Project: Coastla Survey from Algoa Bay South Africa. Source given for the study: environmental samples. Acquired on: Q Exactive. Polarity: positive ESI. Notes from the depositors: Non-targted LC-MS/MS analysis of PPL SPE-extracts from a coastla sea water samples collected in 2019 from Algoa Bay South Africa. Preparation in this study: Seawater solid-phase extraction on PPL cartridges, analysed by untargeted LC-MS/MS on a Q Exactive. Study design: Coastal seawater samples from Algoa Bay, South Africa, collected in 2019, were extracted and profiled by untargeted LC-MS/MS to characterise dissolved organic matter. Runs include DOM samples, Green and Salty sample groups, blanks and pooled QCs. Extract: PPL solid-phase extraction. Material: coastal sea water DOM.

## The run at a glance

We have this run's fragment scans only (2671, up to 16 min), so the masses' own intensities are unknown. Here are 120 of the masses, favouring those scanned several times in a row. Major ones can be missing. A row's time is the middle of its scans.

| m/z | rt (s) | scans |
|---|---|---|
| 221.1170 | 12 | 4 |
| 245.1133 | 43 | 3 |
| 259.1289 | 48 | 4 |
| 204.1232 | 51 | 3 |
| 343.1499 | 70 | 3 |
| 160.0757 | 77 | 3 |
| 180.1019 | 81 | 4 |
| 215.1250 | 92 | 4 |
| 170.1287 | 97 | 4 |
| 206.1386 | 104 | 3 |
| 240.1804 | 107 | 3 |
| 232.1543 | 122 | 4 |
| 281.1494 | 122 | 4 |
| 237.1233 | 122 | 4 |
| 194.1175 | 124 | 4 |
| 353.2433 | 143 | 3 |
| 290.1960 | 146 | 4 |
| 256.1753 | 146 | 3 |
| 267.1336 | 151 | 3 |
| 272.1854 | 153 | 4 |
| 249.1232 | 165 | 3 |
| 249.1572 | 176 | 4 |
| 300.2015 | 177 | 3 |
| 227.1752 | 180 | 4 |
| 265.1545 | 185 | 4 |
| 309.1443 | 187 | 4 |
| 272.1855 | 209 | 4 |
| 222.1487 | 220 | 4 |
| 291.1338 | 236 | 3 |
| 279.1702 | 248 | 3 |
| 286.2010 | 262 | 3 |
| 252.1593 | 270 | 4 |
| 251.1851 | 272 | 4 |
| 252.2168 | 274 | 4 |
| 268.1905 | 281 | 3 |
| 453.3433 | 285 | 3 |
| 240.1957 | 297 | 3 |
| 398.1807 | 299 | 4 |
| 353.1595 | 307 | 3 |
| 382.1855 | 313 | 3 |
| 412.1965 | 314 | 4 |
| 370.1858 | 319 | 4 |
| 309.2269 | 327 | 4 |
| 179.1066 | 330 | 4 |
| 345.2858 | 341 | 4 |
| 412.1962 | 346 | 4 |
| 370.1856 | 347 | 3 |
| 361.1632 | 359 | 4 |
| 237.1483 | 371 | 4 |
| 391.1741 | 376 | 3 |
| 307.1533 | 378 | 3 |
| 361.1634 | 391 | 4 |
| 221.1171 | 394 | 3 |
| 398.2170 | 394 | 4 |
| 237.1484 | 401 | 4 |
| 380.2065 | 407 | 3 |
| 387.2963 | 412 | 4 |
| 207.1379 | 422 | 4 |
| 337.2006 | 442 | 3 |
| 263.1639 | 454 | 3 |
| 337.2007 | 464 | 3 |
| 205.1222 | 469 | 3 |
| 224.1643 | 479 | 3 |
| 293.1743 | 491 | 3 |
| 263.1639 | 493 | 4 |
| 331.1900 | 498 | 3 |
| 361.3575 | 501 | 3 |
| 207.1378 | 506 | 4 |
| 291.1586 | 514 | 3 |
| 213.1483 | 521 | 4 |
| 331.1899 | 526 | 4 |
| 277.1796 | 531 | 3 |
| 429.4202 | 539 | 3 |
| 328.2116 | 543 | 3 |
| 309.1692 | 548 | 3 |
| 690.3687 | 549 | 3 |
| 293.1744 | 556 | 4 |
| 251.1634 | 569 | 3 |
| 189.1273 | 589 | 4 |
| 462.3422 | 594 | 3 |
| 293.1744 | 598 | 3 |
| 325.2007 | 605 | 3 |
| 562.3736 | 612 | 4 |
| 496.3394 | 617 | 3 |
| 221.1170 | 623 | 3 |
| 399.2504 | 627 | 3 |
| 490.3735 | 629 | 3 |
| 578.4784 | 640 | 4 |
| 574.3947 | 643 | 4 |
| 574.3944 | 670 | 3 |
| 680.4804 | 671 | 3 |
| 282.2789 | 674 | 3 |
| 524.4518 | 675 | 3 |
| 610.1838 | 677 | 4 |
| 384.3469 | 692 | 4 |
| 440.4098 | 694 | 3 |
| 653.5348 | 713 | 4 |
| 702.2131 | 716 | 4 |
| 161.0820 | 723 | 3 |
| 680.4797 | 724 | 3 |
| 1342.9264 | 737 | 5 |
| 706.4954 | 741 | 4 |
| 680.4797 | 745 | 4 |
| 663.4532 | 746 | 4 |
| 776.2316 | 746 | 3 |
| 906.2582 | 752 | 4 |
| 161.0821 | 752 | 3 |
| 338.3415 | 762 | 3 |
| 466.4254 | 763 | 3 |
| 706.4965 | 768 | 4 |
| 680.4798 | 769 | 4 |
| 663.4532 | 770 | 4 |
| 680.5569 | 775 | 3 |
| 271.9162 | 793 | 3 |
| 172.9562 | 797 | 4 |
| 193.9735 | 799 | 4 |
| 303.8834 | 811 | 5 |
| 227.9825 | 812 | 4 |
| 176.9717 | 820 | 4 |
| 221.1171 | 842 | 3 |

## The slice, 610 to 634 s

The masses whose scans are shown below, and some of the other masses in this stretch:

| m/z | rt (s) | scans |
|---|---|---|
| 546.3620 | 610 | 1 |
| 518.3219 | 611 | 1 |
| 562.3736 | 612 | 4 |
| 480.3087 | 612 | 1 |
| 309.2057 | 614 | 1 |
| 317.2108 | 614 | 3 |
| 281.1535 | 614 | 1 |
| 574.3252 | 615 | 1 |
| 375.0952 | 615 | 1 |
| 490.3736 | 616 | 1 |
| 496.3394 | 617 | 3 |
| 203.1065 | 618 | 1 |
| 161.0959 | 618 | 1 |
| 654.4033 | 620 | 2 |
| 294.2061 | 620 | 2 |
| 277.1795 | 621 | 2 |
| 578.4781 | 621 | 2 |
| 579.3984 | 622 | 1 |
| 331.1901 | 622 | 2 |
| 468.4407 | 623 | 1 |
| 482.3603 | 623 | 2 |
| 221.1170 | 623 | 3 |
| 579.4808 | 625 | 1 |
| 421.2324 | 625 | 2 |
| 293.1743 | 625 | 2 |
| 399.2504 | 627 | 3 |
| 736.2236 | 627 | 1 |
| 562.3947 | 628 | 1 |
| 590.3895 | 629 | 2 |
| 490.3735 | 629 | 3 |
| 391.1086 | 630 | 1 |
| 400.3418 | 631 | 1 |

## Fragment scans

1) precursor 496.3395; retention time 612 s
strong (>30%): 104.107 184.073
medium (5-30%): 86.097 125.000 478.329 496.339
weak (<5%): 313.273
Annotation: [M+H]+ of LPC 16:0, C24H50NO7P (rule-based lipid annotation). Branching and the place of the chain on the backbone are not determined.
Peaks: 86.097 C5H12N+; 104.107 C5H14NO+; 125.000 C2H6O4P+; 184.073 C5H15NO4P+; 478.329 C24H49NO6P+ loss of H2O; 496.339 C24H51NO7P+ (precursor)

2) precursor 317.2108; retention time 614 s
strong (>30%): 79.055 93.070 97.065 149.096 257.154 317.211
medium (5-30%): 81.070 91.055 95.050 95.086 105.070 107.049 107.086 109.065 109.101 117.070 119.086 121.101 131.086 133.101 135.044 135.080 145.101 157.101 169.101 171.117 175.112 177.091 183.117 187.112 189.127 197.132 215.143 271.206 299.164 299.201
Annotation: Ion C20H29O3+, likely [M+H]+ of C20H28O3; structure open. Estimated probability 0.73.
Peaks: 79.055 C6H7+; 81.070 C6H9+; 91.055 C7H7+; 93.070 C7H9+; 95.050 C6H7O+; 95.086 C7H11+; 97.065 C6H9O+; 105.070 C8H9+; 107.049 C7H7O+; 107.086 C8H11+; 109.065 C7H9O+; 109.101 C8H13+; 117.070 C9H9+; 119.086 C9H11+; 131.086 C10H11+; 135.044 C8H7O2+; 135.080 C9H11O+; 149.096 C10H13O+; 157.101 C12H13+; 169.101 C13H13+; 171.117 C13H15+; 175.112 C12H15O+; 177.091 C11H13O2+; 183.117 C14H15+; 187.112 C13H15O+; 189.127 C13H17O+; 197.132 C15H17+; 215.143 C15H19O+; 257.154 C17H21O2+ loss of C3H8O; 271.206 C19H27O+ loss of CH2O2; 299.201 C20H27O2+ loss of H2O; 317.211 C20H29O3+ (precursor)

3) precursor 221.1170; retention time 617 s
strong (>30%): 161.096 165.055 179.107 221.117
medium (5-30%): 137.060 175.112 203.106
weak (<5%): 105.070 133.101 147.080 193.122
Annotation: Composition C13H17O3+; not identified further. Estimated probability 1.00.
Peaks: 137.060 C8H9O2+ loss of C5H8O; 161.096 C11H13O+ loss of C2H4O2; 165.055 C9H9O3+ loss of C4H8; 175.112 C12H15O+ loss of CH2O2; 179.107 C11H15O2+ loss of C2H2O; 203.106 C13H15O2+ loss of H2O; 221.117 C13H17O3+ (precursor)

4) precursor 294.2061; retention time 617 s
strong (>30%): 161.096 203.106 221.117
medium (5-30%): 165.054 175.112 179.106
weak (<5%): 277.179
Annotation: Composition C17H28NO3+; not identified further. Estimated probability 1.00. Class: Benzene and substituted derivatives.
Peaks: 161.096 C11H13O+; 165.054 C9H9O3+; 175.112 C12H15O+; 179.106 C11H15O2+; 221.117 C13H17O3+ loss of C4H11N

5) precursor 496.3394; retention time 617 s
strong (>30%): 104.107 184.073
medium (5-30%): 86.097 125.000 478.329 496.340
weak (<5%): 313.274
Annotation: LPC 16:0, C24H50NO7P, [M+H]+; lysophosphatidylcholine by its class-specific fragments.
Peaks: 86.097 C5H12N+; 104.107 C5H14NO+; 125.000 C2H6O4P+; 184.073 C5H15NO4P+; 478.329 C24H49NO6P+ loss of H2O; 496.340 C24H51NO7P+ (precursor)

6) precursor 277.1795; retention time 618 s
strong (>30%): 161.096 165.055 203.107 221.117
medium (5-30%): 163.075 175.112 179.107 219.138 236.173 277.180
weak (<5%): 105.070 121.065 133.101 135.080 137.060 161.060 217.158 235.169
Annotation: Composition C17H25O3+; not identified further. Estimated probability 1.00.
Peaks: 137.060 C8H9O2+; 161.060 C10H9O2+; 161.096 C11H13O+; 163.075 C10H11O2+; 165.055 C9H9O3+; 175.112 C12H15O+; 179.107 C11H15O2+ loss of C6H10O; 203.107 C13H15O2+ loss of C4H10O; 219.138 C14H19O2+ loss of C3H6O; 221.117 C13H17O3+ loss of C4H8; 235.169 C15H23O2+ loss of C2H2O; 277.180 C17H25O3+ (precursor)

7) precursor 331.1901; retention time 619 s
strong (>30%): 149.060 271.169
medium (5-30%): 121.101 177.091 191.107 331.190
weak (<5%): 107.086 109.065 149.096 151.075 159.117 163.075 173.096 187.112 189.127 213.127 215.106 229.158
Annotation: Composition C20H27O4+; not identified further. Estimated probability 1.00.
Peaks: 149.060 C9H9O2+; 149.096 C10H13O+; 177.091 C11H13O2+; 191.107 C12H15O2+; 271.169 C18H23O2+ loss of C2H4O2; 331.190 C20H27O4+ (precursor)

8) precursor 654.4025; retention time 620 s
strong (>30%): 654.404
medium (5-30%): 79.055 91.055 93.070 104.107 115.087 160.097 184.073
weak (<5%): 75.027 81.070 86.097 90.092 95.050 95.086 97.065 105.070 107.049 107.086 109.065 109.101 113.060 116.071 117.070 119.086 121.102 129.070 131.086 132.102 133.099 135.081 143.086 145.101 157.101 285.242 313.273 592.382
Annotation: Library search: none. No confident formula. By mass alone: 157.101 C12H13+, 143.086 C11H11+, 135.081 C9H11O+, 132.102 C6H14NO2+, 131.086 C10H11+, 129.070 C10H9+, 119.086 C9H11+, 117.070 C9H9+, 116.071 C5H10NO2+, 115.087 C5H11N2O+, 113.060 C6H9O2+, 109.101 C8H13+, 109.065 C7H9O+, 107.086 C8H11+, 107.049 C7H7O+, 105.070 C8H9+, 104.107 C5H14NO+, 97.065 C6H9O+, 95.086 C7H11+, 95.050 C6H7O+, 93.070 C7H9+, 91.055 C7H7+, 90.092 C4H12NO+, 86.097 C5H12N+, 81.070 C6H9+, 79.055 C6H7+. Commonly read as 104.107 (choline), 91.055 (benzyl or tropylium), though other structures fit.

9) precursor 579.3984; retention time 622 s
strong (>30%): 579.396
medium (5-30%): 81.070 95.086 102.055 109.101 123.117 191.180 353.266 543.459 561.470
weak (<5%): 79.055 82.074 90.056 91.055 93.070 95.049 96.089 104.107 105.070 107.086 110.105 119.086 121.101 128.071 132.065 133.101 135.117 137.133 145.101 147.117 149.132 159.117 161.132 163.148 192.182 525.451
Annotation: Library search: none. No confident formula. By mass alone: 161.132 C12H17+, 159.117 C12H15+, 147.117 C11H15+, 137.133 C10H17+, 135.117 C10H15+, 132.065 C5H10NO3+, 128.071 C6H10NO2+, 123.117 C9H15+, 119.086 C9H11+, 109.101 C8H13+, 107.086 C8H11+, 105.070 C8H9+, 104.107 C5H14NO+, 102.055 C4H8NO2+, 95.086 C7H11+, 95.049 C6H7O+, 93.070 C7H9+, 91.055 C7H7+, 90.056 C3H8NO2+, 81.070 C6H9+, 79.055 C6H7+. Commonly read as 104.107 (choline), 91.055 (benzyl or tropylium), though other structures fit.

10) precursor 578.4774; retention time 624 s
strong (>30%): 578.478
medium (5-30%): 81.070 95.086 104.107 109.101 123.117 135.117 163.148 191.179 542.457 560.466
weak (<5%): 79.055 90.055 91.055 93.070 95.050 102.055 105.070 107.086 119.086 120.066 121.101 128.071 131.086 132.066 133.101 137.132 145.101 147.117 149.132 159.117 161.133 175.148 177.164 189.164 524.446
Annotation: Composition C35H64NO5+; not identified further. Estimated probability 0.94.
Peaks: 79.055 C6H7+; 81.070 C6H9+; 90.055 C3H8NO2+; 91.055 C7H7+; 93.070 C7H9+; 95.050 C6H7O+; 95.086 C7H11+; 102.055 C4H8NO2+; 104.107 C5H14NO+; 105.070 C8H9+; 107.086 C8H11+; 109.101 C8H13+; 119.086 C9H11+; 120.066 C4H10NO3+; 123.117 C9H15+; 128.071 C6H10NO2+; 131.086 C10H11+; 132.066 C5H10NO3+; 135.117 C10H15+; 137.132 C10H17+; 147.117 C11H15+; 149.132 C11H17+; 159.117 C12H15+; 161.133 C12H17+; 163.148 C12H19+; 175.148 C13H19+; 177.164 C13H21+; 189.164 C14H21+; 191.179 C14H23+; 524.446 C35H58NO2+ loss of 3 H2O; 542.457 C35H60NO3+ loss of 2 H2O; 578.478 C35H64NO5+ (precursor)

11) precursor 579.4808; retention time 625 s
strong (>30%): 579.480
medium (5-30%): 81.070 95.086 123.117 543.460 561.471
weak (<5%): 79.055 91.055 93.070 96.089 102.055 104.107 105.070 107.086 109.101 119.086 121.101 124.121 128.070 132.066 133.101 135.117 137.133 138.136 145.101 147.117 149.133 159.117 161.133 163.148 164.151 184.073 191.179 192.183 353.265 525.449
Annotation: Ion C35H64NO5+, likely [M+H]+ of C35H63NO5; structure open. What was isolated is the M+1 isotope of that ion. Estimated probability 0.82.

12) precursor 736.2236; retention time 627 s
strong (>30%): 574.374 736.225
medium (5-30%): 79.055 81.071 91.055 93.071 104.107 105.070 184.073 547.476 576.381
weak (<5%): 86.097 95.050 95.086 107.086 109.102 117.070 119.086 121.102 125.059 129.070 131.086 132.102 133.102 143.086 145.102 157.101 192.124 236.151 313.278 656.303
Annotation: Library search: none. No confident formula. By mass alone: 105.070 C8H9+, 104.107 C5H14NO+, 93.071 C7H9+, 91.055 C7H7+, 81.071 C6H9+, 79.055 C6H7+.

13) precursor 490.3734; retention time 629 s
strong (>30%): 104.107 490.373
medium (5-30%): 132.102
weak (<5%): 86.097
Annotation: [M+H]+ of C26H51NO7; probably LDGCC 16:0, CCCCCCCCCCCCCCCC(=O)OCC(O)COC(OCC[N+](C)(C)C)C(=O)[O-] or a near isomer. Estimated probability 0.84.
Peaks: 104.107 C5H14NO+; 132.102 C6H14NO2+; 490.373 C26H52NO7+ (precursor)

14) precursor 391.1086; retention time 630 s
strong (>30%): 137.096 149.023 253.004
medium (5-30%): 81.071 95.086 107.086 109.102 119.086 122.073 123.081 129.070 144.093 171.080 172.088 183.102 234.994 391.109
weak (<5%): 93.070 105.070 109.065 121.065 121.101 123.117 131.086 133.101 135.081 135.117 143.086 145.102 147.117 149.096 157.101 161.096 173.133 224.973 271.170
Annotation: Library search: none. No confident formula. By mass alone: 149.023 C8H5O3+, 137.096 C9H13O+, 129.070 C10H9+, 123.081 C8H11O+, 119.086 C9H11+, 109.102 C8H13+, 107.086 C8H11+, 95.086 C7H11+, 81.071 C6H9+. Commonly read as 149.023 (phthalate), though other structures fit.

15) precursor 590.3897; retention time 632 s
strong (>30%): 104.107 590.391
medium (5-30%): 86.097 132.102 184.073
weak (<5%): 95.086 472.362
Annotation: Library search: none. Candidate ion formulas, none certain: C30H56NO10+, score 0.77. By mass alone: 132.102 C6H14NO2+, 104.107 C5H14NO+, 86.097 C5H12N+. Commonly read as 104.107 (choline), though other structures fit.

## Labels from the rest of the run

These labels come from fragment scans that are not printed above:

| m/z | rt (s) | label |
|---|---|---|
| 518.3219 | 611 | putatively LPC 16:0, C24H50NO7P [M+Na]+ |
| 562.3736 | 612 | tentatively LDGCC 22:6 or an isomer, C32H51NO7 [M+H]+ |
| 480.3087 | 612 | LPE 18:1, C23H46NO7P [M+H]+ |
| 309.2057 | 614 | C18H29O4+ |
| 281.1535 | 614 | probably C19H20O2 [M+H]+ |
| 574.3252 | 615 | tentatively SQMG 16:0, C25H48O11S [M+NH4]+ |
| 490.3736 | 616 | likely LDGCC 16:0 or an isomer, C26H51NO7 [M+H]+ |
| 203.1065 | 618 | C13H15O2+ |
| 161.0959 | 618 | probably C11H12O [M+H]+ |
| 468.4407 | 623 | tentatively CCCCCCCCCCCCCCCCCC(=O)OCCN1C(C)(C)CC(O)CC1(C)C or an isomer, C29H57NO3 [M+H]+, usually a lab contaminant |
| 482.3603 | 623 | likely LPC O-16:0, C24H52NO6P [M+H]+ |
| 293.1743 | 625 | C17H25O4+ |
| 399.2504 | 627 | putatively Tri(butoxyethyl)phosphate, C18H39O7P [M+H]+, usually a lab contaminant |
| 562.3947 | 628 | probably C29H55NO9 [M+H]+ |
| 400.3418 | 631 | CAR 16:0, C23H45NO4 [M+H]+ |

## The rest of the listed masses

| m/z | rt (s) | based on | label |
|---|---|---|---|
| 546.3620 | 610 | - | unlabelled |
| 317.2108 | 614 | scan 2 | probably C20H28O3 [M+H]+ |
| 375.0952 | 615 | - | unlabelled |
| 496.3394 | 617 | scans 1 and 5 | LPC 16:0, C24H50NO7P [M+H]+ |
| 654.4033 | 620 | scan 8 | unlabelled |
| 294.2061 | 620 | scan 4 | C17H28NO3+ |
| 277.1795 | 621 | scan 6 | C17H25O3+ |
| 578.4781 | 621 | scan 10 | C35H64NO5+ |
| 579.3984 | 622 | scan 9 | unlabelled |
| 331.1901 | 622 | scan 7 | C20H27O4+ |
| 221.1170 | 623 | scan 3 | C13H17O3+ |
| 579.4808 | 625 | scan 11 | perhaps an isotope peak of C35H64NO5+ |
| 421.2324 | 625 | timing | probably [M+Na]+ of the molecule that gives 399.2504 (putatively Tri(butoxyethyl)phosphate), usually a lab contaminant |
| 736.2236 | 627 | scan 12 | unlabelled |
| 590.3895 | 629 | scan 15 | unlabelled |
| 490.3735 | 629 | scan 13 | likely LDGCC 16:0 or an isomer, C26H51NO7 [M+H]+ |
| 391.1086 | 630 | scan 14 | unlabelled |

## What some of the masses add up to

- At 627 s, 2 masses probably come from one molecule, putatively Tri(butoxyethyl)phosphate (C18H39O7P), usually a lab contaminant: 399.2504 [M+H]+ and 421.2324 [M+Na]+.